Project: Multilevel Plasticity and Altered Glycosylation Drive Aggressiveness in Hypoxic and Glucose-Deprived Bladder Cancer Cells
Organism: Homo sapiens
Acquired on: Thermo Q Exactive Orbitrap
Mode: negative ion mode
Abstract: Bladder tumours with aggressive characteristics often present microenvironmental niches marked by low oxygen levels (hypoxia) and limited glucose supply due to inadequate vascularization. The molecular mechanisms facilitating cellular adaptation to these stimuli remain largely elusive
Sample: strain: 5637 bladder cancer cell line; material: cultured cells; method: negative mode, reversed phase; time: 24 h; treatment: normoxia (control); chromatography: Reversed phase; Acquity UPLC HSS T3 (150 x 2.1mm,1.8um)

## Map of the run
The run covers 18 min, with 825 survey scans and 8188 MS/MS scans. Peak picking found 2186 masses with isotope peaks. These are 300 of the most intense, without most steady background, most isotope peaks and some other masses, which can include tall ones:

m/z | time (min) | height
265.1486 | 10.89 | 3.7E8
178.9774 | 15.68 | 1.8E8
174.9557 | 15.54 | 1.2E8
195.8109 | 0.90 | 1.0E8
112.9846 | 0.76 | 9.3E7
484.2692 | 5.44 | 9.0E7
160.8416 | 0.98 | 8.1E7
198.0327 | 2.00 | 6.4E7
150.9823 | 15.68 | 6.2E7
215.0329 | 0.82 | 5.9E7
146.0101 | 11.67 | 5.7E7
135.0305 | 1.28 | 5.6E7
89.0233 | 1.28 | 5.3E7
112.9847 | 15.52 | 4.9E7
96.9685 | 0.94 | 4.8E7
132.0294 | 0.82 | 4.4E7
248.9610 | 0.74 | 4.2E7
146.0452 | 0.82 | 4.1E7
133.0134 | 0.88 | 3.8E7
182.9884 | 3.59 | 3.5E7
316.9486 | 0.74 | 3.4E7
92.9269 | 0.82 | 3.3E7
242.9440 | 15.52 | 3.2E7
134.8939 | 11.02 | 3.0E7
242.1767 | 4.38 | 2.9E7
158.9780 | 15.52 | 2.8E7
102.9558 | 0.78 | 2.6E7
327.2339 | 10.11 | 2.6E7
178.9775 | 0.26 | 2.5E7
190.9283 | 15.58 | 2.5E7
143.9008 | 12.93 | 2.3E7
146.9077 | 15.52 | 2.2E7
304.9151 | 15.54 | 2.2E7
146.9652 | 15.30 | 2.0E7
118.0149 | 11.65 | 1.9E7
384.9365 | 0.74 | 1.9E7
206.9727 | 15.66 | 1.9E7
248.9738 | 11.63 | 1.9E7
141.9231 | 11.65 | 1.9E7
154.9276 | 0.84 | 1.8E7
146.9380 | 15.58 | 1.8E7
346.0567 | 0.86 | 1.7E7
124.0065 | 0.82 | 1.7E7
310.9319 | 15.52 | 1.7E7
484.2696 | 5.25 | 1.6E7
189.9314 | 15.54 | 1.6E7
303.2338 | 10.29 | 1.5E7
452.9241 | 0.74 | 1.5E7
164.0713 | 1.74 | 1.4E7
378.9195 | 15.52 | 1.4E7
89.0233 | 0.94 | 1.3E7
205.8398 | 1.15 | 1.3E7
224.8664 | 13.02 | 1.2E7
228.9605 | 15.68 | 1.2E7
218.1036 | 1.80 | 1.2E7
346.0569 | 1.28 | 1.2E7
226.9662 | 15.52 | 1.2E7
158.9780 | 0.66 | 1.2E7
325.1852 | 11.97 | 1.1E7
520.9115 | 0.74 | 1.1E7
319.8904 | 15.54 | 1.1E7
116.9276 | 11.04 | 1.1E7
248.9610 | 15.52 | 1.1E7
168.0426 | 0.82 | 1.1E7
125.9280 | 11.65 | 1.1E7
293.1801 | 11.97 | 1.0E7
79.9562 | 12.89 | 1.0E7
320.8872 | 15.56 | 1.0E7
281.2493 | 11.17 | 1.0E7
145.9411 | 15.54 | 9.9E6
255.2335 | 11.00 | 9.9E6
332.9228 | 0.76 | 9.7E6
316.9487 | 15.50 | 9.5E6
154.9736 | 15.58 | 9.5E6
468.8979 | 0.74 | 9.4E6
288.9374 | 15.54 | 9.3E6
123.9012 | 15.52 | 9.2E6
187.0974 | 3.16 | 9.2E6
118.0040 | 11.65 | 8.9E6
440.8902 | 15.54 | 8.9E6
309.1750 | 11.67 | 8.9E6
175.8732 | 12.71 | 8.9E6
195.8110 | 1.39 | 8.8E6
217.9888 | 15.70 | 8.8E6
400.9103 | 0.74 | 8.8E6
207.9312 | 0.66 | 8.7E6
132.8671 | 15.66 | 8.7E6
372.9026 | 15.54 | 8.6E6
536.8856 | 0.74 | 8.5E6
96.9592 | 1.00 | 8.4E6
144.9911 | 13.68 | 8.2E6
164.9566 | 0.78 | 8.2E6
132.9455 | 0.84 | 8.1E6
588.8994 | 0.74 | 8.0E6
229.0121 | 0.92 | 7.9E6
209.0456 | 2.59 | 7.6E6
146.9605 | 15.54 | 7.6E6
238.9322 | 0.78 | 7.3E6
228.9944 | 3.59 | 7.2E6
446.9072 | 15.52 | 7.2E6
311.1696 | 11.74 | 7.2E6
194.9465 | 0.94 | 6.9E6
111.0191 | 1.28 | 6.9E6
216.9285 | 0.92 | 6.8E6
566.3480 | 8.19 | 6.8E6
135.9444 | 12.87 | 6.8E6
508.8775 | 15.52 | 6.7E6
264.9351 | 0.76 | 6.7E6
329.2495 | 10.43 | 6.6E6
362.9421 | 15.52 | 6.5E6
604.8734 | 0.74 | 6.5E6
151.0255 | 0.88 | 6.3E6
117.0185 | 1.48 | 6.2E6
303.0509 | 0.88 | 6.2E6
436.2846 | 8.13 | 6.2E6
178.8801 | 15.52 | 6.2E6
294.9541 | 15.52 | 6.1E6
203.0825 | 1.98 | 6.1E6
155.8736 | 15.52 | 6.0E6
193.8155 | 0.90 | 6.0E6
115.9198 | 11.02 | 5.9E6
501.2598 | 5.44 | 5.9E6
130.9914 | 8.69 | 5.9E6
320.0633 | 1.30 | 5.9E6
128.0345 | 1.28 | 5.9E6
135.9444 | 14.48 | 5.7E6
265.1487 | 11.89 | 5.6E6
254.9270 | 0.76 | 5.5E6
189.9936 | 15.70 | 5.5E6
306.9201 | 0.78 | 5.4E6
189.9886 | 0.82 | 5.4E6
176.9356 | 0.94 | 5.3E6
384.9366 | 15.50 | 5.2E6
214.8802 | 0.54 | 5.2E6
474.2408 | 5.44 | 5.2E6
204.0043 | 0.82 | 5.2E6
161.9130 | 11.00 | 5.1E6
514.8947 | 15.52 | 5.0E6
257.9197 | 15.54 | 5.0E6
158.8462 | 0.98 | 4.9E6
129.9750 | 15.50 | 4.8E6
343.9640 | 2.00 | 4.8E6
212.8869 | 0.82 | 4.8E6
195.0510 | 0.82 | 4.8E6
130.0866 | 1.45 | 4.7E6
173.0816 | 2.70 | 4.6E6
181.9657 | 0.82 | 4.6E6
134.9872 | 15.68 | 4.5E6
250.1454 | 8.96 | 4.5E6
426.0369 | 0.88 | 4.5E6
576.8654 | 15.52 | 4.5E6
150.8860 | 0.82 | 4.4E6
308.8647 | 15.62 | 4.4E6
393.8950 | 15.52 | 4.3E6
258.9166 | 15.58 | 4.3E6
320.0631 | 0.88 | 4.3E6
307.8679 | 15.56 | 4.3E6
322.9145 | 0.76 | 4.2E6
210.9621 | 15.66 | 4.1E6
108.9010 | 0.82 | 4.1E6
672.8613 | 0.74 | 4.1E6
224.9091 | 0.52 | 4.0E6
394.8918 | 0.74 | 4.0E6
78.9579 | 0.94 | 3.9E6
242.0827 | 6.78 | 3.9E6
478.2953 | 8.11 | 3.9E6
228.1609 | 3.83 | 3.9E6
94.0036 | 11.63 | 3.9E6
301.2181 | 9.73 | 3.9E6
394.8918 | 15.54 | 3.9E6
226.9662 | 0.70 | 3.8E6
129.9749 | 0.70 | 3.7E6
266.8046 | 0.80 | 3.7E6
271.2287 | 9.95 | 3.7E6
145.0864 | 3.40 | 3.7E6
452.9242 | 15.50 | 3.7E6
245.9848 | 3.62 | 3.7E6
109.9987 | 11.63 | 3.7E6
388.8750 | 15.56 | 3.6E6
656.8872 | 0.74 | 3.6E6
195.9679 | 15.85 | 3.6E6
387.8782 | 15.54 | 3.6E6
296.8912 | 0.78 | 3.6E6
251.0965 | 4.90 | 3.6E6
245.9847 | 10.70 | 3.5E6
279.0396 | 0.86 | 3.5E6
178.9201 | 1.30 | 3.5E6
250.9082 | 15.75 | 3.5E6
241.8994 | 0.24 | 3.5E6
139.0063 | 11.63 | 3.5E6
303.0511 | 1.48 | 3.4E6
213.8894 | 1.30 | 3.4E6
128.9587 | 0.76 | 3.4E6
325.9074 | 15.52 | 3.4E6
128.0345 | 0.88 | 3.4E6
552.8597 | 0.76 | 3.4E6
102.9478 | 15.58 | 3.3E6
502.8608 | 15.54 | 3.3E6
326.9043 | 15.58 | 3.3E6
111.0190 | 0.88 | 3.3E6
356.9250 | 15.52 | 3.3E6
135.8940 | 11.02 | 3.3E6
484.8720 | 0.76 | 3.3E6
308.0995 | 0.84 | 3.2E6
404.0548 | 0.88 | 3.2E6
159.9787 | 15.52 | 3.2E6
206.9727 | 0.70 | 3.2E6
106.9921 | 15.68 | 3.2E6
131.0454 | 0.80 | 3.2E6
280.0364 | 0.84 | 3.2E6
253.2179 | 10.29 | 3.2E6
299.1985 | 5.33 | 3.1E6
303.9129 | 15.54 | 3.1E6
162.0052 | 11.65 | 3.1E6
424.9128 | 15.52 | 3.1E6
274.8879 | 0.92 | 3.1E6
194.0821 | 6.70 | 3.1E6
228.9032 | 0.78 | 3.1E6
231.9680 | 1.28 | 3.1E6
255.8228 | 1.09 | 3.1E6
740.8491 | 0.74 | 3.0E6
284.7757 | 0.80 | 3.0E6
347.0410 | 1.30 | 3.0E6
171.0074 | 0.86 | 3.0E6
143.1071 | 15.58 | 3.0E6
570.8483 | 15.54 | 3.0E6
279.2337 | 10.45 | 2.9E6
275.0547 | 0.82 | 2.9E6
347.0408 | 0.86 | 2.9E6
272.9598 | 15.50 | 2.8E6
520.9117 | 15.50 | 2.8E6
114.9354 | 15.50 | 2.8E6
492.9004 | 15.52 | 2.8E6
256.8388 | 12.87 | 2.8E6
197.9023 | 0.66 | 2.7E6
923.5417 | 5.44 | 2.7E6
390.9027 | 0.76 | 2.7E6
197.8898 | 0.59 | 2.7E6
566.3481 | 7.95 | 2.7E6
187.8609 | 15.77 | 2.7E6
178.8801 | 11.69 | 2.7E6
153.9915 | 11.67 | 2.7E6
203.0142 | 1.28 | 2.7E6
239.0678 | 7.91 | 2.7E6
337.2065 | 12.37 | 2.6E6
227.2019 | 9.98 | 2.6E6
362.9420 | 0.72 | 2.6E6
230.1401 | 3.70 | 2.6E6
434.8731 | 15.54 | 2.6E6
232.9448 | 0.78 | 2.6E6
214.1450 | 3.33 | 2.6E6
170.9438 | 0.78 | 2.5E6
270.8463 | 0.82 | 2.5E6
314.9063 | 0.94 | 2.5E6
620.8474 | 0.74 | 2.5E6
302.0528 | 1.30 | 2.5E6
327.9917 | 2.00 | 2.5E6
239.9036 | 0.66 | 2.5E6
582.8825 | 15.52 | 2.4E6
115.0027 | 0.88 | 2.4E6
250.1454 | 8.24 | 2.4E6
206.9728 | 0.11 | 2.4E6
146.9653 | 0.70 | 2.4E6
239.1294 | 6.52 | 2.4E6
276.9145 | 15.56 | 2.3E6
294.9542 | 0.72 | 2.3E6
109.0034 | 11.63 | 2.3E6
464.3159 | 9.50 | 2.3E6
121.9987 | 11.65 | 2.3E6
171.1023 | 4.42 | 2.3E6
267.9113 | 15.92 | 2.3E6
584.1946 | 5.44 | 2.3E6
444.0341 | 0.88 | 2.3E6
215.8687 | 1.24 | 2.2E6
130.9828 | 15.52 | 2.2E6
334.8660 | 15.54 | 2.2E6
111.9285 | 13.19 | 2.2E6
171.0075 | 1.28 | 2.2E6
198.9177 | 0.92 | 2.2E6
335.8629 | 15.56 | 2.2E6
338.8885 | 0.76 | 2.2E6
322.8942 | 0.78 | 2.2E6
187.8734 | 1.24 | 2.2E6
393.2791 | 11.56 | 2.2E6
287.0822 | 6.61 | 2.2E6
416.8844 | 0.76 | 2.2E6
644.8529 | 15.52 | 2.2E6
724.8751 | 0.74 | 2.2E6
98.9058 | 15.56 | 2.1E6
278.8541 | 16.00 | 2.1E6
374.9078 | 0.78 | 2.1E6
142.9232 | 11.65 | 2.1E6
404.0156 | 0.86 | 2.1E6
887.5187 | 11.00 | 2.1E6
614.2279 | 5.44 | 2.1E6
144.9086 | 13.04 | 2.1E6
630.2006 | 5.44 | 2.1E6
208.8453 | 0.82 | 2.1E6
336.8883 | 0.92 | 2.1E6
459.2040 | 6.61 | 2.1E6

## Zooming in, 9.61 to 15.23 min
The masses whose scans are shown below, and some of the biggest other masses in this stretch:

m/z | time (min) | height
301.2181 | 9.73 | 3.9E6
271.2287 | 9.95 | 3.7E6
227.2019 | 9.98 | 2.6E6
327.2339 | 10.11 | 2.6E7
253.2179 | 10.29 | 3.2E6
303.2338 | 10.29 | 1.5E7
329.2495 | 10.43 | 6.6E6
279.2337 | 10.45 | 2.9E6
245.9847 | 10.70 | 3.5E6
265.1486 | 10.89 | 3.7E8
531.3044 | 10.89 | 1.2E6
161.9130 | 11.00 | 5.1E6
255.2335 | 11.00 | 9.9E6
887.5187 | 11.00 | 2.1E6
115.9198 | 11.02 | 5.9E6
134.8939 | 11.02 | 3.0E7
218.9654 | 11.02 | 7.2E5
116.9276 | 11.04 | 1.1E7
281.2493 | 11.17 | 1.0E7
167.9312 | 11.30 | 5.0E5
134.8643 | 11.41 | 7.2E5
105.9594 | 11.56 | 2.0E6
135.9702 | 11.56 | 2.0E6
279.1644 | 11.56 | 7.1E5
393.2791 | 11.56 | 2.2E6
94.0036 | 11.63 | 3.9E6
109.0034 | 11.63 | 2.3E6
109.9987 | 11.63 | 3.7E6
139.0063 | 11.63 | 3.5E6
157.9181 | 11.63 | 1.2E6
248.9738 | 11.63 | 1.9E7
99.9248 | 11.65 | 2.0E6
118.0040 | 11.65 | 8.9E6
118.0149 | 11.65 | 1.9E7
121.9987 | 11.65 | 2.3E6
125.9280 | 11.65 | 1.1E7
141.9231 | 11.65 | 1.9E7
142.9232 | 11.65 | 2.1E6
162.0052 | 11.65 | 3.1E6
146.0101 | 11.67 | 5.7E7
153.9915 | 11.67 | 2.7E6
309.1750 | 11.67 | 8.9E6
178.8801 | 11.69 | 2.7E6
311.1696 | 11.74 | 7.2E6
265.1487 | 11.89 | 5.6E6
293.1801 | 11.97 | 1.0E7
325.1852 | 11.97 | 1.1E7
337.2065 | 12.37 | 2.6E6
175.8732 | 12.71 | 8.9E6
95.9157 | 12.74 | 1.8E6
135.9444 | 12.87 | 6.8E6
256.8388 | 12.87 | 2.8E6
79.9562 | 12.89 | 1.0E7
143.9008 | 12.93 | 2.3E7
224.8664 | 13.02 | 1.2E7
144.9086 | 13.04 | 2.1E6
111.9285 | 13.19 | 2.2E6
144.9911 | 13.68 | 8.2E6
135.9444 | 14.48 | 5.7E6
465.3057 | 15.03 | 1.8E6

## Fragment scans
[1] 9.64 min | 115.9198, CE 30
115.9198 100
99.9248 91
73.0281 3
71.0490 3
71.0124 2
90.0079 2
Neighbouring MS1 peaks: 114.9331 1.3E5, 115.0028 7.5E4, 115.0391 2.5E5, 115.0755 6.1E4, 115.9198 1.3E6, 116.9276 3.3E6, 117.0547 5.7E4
Reads as inorganic or metal-containing ion. This scan alone may not settle the call.

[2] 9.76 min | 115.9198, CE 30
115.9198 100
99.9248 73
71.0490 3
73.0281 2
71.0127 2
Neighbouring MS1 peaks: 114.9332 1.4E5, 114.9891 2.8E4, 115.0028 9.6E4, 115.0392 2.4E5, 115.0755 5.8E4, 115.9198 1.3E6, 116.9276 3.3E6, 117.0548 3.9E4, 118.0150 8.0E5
Reads as inorganic or metal-containing ion. This scan alone may not settle the call.

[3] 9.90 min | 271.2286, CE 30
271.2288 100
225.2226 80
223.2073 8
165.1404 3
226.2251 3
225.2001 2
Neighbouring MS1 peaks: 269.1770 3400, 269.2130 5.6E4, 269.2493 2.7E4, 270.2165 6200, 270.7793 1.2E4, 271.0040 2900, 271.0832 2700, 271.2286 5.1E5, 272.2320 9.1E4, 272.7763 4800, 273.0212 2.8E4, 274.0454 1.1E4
Ion formula C16H31O3-; adduct and structure open. Class: Fatty Acyls.
Peak formulas, by exact mass: m/z 223.2073 C15H27O- (loss of CH4O2) | m/z 225.2226 C15H29O- (loss of CH2O2) | m/z 271.2288 C16H31O3- (precursor)

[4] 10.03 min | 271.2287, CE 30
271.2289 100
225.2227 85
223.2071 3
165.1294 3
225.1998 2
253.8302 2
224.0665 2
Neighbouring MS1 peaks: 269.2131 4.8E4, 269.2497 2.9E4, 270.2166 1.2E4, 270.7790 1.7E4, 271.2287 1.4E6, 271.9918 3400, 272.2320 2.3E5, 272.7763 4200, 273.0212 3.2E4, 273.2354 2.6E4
Ion formula C16H31O3-; adduct and structure open. Class: Fatty Acyls.
Peak formulas, by exact mass: m/z 225.2227 C15H29O- (loss of CH2O2) | m/z 271.2289 C16H31O3- (precursor)

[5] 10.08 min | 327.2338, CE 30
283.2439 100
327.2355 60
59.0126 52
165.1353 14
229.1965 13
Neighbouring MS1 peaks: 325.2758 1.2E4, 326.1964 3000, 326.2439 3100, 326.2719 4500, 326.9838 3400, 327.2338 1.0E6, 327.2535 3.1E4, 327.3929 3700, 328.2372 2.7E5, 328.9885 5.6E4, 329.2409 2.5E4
Lipid FA 22:6 (C22H32O2, [M-H]-); chains and positions are not fixed.
Peak formulas, by exact mass: m/z 229.1965 C17H25- (loss of C5H6O2) | m/z 283.2439 C21H31- (loss of CO2) | m/z 327.2355 C22H31O2- (precursor)

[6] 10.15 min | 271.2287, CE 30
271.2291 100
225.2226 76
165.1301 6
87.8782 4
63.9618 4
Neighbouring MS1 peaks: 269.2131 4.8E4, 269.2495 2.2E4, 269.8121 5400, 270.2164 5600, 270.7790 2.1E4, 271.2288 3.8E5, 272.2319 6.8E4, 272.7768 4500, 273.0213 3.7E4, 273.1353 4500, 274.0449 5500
Ion formula C16H31O3-; adduct and structure open. Class: Fatty Acyls.
Peak formulas, by exact mass: m/z 225.2226 C15H29O- (loss of CH2O2) | m/z 271.2291 C16H31O3- (precursor)

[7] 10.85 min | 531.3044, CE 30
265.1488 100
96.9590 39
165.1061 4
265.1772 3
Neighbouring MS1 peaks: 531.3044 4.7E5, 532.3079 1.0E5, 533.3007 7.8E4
Ion formula C24H51O8S2-; adduct and structure open. Class: Organic sulfuric acids and derivatives.
Peak formulas, by exact mass: m/z 265.1488 C12H25O4S-

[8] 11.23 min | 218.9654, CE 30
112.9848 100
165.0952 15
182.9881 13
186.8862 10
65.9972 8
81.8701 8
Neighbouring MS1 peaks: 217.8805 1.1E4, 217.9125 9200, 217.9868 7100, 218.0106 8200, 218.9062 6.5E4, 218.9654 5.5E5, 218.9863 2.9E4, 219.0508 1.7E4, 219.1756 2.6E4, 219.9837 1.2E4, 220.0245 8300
Reads as inorganic or metal-containing ion.

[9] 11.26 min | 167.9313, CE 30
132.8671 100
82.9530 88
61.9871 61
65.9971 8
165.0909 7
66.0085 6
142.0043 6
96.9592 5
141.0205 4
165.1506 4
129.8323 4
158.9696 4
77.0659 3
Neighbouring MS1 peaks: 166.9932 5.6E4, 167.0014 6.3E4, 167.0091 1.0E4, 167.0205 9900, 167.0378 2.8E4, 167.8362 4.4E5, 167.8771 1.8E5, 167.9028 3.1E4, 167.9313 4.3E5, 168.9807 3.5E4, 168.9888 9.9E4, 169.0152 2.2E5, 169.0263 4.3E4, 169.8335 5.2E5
Reads as inorganic or metal-containing ion. The spectrum may be mixed.

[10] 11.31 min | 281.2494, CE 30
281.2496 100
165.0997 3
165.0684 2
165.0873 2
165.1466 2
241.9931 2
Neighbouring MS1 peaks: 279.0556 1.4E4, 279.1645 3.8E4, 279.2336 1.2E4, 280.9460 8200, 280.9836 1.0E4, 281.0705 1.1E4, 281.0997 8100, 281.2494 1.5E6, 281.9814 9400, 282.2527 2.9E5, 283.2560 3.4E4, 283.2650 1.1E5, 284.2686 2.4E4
Ion formula probably C18H33O2-.

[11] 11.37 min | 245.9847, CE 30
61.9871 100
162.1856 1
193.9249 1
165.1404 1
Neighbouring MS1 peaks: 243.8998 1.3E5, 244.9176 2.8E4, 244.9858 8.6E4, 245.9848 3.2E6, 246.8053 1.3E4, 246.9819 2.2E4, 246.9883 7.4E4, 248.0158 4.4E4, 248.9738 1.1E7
Reads as inorganic or metal-containing ion.

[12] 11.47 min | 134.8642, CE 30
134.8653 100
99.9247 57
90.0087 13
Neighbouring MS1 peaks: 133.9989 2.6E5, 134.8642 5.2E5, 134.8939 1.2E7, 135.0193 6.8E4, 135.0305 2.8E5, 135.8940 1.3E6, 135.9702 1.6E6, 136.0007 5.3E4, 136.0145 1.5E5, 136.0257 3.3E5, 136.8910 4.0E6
Reads as inorganic or metal-containing ion. This scan alone may not settle the call. The spectrum may be mixed.

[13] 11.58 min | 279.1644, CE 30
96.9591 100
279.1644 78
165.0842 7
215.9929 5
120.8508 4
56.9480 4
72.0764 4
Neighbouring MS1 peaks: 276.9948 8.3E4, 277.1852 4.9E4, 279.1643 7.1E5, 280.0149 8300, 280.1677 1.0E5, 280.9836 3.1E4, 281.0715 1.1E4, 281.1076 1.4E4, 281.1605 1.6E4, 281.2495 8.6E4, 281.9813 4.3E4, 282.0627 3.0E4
Ion formula probably C13H27O4S-. This scan alone may not settle the call.

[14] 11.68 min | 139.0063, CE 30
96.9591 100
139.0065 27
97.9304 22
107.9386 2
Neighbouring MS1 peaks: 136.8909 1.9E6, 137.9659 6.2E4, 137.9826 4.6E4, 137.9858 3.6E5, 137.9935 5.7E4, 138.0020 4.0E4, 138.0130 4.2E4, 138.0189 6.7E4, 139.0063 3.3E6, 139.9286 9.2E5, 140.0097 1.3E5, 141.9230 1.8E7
Ion formula probably C3H7O4S-. This scan alone may not settle the call.

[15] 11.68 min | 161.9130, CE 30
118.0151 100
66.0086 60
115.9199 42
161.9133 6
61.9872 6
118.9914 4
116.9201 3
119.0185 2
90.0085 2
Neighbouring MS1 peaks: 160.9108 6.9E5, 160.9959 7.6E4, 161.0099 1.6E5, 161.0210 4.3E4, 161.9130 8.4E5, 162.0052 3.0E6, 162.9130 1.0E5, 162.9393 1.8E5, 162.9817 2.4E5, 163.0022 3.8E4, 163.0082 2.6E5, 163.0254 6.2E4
Reads as inorganic or metal-containing ion. The spectrum may be mixed.

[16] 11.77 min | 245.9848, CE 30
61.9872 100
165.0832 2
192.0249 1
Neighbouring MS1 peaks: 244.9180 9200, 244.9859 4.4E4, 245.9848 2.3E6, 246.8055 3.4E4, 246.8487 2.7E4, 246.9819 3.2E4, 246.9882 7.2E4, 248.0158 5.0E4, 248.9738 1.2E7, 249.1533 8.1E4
Reads as inorganic or metal-containing ion. This scan alone may not settle the call.

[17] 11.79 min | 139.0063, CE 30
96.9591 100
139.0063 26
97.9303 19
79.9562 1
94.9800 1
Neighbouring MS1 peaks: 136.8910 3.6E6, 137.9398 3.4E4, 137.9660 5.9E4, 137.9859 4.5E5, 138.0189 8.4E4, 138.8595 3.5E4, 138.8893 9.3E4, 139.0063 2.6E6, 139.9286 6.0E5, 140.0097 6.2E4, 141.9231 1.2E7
Likely formula C3H8O4S ([M-H]-, ion C3H7O4S-).

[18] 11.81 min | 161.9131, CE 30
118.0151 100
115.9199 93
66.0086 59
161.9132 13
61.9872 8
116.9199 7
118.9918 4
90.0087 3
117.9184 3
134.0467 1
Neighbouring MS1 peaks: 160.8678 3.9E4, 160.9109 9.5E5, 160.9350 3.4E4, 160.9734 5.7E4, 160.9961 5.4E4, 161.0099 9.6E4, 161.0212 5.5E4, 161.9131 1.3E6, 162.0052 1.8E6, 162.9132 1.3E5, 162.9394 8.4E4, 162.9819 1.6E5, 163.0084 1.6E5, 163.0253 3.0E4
Reads as inorganic or metal-containing ion. The spectrum may be mixed.

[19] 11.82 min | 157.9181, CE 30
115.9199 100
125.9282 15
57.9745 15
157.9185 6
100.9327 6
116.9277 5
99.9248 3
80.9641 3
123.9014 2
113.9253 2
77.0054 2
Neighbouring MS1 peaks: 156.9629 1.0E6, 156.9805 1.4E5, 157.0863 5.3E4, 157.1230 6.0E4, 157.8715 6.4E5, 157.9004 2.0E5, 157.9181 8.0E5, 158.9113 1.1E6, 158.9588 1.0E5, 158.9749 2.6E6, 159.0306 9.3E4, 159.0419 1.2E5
Reads as inorganic or metal-containing ion. The spectrum may be mixed.

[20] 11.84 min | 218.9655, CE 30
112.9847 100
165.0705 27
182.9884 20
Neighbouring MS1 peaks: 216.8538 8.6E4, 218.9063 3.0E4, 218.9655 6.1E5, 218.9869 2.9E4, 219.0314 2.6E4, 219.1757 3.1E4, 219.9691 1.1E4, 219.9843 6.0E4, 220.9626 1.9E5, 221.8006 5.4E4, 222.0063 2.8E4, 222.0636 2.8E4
Ion formula probably C3H2ClF6O2-. Another ion of the same compound would help confirm this.

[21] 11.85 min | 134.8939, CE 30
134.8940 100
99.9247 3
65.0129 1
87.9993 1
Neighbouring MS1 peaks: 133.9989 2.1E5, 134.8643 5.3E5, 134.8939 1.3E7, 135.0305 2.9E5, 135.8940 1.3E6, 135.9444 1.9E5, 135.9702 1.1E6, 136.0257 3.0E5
Reads as inorganic or metal-containing ion. This scan alone may not settle the call.

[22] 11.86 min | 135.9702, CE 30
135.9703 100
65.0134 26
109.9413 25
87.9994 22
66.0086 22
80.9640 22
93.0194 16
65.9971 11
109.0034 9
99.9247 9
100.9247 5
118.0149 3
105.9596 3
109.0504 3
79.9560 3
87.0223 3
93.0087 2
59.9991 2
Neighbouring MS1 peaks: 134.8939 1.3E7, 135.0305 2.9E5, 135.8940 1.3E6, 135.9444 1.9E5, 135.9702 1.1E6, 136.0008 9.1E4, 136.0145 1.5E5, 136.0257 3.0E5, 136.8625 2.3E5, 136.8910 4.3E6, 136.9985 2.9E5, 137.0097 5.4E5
No annotation. The spectrum may be mixed.

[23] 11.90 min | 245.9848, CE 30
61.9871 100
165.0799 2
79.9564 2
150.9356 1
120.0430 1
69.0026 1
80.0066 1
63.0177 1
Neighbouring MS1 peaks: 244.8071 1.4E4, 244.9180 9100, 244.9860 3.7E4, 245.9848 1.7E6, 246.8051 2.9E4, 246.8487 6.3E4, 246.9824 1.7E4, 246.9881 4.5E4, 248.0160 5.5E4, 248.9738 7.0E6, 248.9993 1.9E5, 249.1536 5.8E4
Reads as inorganic or metal-containing ion.

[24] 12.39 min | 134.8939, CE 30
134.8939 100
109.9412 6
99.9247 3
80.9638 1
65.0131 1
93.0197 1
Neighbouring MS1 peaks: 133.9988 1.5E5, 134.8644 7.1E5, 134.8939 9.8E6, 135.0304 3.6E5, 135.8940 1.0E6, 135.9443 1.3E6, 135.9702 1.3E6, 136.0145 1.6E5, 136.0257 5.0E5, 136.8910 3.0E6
Reads as inorganic or metal-containing ion.

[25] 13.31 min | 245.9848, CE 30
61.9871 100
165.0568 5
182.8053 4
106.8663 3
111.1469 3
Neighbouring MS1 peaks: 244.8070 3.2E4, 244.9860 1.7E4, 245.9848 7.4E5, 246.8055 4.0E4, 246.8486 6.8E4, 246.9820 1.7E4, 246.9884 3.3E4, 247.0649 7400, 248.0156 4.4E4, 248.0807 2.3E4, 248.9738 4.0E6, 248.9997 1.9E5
Reads as inorganic or metal-containing ion.

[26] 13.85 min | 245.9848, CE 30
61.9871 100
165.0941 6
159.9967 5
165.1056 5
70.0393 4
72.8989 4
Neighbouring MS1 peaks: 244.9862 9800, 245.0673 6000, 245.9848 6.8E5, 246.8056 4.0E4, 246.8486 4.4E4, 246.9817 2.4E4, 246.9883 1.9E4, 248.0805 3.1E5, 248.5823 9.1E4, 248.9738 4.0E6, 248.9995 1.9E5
Reads as inorganic or metal-containing ion. This scan alone may not settle the call.

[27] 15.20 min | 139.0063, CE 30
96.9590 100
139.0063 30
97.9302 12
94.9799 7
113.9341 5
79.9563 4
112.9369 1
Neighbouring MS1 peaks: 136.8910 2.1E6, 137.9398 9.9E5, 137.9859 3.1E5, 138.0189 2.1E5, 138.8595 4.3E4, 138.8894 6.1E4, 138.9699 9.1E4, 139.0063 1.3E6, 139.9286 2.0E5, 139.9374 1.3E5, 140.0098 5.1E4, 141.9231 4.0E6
Likely formula C3H8O4S ([M-H]-, ion C3H7O4S-).

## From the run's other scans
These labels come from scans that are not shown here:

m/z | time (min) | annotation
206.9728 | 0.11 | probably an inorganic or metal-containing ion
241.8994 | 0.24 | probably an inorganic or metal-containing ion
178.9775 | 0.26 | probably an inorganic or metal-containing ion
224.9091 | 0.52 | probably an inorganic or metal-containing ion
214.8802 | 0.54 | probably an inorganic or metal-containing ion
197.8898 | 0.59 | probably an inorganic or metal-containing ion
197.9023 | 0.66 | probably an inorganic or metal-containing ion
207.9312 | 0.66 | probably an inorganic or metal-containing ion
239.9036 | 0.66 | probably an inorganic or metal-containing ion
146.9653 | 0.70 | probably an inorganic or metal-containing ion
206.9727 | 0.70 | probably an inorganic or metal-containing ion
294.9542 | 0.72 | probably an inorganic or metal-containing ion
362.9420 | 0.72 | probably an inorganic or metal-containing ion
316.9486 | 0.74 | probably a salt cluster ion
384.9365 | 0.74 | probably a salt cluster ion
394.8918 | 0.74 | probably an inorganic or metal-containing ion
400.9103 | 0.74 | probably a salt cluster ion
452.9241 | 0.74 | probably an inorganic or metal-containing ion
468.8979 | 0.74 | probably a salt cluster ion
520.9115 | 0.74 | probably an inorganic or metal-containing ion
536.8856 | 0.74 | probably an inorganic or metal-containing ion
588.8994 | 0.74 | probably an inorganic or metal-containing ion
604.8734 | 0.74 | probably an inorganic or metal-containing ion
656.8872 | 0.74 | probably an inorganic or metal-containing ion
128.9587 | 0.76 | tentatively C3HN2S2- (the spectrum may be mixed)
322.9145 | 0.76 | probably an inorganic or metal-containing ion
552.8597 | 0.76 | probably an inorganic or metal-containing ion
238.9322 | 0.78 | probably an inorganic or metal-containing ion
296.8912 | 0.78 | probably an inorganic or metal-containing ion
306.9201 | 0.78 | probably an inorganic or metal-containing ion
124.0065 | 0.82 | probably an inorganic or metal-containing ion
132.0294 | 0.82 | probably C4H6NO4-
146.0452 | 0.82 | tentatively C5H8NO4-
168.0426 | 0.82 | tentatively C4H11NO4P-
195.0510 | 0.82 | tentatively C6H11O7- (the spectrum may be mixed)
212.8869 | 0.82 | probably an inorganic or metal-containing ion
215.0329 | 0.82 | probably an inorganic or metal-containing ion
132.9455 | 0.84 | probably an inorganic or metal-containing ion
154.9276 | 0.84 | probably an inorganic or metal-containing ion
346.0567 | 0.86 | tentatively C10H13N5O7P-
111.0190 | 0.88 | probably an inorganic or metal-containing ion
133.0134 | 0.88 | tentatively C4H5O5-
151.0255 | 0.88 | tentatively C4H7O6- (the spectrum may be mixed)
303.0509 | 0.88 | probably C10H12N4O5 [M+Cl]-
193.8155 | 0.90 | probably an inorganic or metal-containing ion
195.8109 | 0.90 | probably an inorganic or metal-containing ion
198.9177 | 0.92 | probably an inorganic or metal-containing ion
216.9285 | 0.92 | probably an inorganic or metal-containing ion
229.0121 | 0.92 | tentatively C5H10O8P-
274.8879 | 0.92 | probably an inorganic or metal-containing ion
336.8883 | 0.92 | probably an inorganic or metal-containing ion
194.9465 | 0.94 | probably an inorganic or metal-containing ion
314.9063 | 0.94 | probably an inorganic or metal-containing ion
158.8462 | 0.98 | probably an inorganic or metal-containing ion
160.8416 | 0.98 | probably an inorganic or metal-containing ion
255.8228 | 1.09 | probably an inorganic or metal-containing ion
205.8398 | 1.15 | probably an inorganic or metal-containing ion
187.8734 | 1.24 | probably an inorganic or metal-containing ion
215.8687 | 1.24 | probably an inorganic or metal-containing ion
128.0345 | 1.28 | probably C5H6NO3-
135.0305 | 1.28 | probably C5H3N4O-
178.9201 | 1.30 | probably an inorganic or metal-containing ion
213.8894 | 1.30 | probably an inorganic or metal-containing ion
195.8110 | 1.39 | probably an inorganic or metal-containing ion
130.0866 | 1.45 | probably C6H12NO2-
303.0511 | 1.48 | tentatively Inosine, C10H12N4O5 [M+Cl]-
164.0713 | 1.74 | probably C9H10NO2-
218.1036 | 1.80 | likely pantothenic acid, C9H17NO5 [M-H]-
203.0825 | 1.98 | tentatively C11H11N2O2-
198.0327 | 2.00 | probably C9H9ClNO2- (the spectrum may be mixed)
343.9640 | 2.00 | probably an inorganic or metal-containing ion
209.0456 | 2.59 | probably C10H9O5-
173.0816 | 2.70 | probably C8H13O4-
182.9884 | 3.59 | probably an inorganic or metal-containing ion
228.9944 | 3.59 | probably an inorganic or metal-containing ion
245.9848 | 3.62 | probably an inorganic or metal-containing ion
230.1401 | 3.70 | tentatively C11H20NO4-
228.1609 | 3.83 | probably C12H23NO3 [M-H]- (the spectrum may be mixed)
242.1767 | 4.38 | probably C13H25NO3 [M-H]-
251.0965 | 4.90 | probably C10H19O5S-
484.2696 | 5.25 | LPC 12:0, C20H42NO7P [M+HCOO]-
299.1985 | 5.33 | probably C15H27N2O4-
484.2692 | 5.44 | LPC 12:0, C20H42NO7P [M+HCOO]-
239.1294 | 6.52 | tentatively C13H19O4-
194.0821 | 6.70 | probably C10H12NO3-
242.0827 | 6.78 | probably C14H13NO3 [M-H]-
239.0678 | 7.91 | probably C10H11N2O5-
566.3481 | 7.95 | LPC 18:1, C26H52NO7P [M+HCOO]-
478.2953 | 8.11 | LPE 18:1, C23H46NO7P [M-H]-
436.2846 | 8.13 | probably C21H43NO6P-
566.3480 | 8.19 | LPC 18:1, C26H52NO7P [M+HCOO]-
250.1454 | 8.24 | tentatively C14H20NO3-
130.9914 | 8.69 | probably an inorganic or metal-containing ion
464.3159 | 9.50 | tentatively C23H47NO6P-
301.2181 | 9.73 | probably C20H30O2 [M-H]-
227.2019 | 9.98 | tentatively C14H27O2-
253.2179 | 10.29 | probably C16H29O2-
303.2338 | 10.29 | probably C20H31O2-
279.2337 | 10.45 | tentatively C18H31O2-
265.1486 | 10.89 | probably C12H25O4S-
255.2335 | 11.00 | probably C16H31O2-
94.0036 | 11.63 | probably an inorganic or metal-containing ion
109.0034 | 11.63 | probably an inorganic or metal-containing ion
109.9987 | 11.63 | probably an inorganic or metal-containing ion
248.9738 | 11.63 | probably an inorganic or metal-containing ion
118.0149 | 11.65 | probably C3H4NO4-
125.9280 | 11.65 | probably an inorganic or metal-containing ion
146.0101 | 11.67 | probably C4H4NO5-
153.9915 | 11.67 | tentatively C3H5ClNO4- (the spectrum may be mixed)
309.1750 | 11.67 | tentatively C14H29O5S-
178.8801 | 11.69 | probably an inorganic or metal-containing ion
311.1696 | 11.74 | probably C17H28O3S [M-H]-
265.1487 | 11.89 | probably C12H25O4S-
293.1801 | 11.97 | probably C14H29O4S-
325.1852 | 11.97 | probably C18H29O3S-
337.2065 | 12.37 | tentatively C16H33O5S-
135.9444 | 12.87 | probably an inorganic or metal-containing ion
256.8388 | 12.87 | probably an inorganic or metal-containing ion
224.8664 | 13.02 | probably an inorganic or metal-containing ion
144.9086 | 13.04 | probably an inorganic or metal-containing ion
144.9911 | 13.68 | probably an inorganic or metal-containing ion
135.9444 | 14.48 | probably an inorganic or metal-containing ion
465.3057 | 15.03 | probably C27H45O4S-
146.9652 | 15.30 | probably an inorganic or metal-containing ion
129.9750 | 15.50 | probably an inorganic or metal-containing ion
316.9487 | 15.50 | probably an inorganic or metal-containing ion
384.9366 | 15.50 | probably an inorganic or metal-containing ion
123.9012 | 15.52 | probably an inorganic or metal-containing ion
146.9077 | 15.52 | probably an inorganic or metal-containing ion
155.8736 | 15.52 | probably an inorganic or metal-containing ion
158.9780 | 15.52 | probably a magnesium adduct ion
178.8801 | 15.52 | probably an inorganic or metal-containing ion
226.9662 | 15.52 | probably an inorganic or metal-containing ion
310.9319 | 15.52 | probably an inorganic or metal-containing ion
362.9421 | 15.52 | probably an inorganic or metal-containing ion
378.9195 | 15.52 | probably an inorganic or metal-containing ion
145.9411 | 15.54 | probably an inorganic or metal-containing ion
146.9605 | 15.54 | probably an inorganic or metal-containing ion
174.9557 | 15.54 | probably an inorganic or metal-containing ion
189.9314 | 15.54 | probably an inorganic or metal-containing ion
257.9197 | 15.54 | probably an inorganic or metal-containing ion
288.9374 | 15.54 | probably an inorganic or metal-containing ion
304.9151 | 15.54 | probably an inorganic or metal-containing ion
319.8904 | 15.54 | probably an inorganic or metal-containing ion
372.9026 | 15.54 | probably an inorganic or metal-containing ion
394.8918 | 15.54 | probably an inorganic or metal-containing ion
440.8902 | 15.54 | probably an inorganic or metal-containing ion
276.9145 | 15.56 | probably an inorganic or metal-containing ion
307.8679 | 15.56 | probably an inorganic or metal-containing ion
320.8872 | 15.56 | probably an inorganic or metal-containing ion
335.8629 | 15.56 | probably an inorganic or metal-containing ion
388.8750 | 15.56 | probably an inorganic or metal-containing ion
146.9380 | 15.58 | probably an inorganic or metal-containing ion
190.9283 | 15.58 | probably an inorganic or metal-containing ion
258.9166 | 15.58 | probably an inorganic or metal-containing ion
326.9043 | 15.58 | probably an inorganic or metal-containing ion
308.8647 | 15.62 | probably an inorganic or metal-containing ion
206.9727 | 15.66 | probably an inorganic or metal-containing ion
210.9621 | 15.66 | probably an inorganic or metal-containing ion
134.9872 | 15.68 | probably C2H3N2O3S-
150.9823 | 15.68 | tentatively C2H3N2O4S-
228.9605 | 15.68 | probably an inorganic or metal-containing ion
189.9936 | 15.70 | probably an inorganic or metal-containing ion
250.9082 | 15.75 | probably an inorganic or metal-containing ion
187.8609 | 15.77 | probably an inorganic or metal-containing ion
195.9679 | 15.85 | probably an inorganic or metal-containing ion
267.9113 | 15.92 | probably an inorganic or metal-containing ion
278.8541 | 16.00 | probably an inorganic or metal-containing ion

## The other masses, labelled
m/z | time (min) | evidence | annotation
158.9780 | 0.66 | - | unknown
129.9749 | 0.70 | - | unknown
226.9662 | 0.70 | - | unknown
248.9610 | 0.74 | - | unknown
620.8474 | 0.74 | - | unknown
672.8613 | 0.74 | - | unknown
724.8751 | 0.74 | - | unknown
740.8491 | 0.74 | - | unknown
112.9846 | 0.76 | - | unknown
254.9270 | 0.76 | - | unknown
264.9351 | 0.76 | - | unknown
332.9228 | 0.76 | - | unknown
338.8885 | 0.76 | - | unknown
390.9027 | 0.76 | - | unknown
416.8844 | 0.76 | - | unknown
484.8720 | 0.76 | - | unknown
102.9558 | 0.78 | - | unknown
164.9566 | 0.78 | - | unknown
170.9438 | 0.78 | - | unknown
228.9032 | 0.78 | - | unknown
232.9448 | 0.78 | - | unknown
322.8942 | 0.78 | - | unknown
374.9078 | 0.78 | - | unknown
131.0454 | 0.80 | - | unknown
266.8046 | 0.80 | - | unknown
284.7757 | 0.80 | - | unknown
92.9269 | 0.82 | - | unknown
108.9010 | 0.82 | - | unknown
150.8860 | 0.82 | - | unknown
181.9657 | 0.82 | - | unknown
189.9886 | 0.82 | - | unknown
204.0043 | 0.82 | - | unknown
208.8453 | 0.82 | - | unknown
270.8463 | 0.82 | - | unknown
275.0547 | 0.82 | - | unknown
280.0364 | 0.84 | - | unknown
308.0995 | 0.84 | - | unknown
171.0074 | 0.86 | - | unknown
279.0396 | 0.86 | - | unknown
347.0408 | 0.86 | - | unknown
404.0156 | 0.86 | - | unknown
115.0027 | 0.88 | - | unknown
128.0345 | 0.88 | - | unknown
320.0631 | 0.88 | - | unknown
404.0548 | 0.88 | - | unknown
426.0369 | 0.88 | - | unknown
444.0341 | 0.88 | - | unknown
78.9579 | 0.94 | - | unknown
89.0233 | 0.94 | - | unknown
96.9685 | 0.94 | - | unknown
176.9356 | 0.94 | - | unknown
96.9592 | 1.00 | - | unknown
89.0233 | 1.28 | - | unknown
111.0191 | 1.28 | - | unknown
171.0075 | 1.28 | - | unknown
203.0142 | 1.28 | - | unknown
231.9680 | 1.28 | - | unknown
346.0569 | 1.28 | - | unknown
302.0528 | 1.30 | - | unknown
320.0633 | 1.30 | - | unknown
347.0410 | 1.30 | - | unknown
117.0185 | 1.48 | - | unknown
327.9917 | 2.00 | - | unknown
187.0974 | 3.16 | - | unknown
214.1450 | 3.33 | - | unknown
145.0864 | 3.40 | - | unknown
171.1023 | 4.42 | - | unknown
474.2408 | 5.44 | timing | probably [M+Cl]- of the molecule that gives 484.2692 (LPC 12:0)
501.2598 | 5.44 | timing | probably [M+NO3]- of the molecule that gives 484.2692 (LPC 12:0)
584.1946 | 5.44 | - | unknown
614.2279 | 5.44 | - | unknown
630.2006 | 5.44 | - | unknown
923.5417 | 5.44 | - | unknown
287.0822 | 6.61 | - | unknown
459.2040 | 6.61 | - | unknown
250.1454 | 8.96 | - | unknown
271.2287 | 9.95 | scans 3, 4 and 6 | C16H31O3-
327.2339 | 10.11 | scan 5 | FA 22:6, C22H32O2 [M-H]-
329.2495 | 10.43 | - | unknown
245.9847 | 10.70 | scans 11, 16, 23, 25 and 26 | probably an inorganic or metal-containing ion
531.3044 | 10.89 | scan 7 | C24H51O8S2-
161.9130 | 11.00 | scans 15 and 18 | probably an inorganic or metal-containing ion
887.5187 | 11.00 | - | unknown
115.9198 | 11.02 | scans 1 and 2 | probably an inorganic or metal-containing ion
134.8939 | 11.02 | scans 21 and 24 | probably an inorganic or metal-containing ion
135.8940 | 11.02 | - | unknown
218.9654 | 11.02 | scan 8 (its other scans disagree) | probably an inorganic or metal-containing ion
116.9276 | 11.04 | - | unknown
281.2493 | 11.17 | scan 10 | tentatively C18H33O2-
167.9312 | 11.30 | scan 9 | probably an inorganic or metal-containing ion
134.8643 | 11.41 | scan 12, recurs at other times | probably an inorganic or metal-containing ion (perhaps background, or a peak's tail)
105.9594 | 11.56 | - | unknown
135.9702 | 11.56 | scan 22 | unknown
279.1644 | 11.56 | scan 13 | tentatively C13H27O4S-
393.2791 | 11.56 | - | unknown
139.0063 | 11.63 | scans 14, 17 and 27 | probably C3H8O4S [M-H]-
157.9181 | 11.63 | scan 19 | probably an inorganic or metal-containing ion
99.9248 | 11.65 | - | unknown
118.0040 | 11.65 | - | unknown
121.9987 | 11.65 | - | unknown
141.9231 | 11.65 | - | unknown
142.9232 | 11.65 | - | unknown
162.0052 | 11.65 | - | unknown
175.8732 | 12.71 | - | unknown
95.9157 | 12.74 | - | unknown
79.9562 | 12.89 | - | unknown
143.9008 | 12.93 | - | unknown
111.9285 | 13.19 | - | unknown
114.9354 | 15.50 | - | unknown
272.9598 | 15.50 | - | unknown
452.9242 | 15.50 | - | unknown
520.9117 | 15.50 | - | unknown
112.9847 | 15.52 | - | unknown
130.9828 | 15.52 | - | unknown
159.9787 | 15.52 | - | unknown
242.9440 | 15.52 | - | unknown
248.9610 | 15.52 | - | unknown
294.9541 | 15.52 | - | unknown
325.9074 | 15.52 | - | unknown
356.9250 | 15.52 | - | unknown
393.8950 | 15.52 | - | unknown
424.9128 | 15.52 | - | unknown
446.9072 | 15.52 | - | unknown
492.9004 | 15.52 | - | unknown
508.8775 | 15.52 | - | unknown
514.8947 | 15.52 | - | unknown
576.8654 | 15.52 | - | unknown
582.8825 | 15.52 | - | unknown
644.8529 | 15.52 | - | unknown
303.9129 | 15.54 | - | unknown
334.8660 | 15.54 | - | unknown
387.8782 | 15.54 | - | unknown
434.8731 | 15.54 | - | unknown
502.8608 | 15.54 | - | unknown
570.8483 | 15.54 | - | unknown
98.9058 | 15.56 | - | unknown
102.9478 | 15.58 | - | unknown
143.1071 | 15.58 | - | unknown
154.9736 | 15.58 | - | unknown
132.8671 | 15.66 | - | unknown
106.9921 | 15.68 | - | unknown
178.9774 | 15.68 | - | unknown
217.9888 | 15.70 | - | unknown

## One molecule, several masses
- At 5.44 min, 3 masses probably come from one molecule, LPC 12:0 (C20H42NO7P): 484.2692 [M+HCOO]-, 474.2408 [M+Cl]- and 501.2598 [M+NO3]-.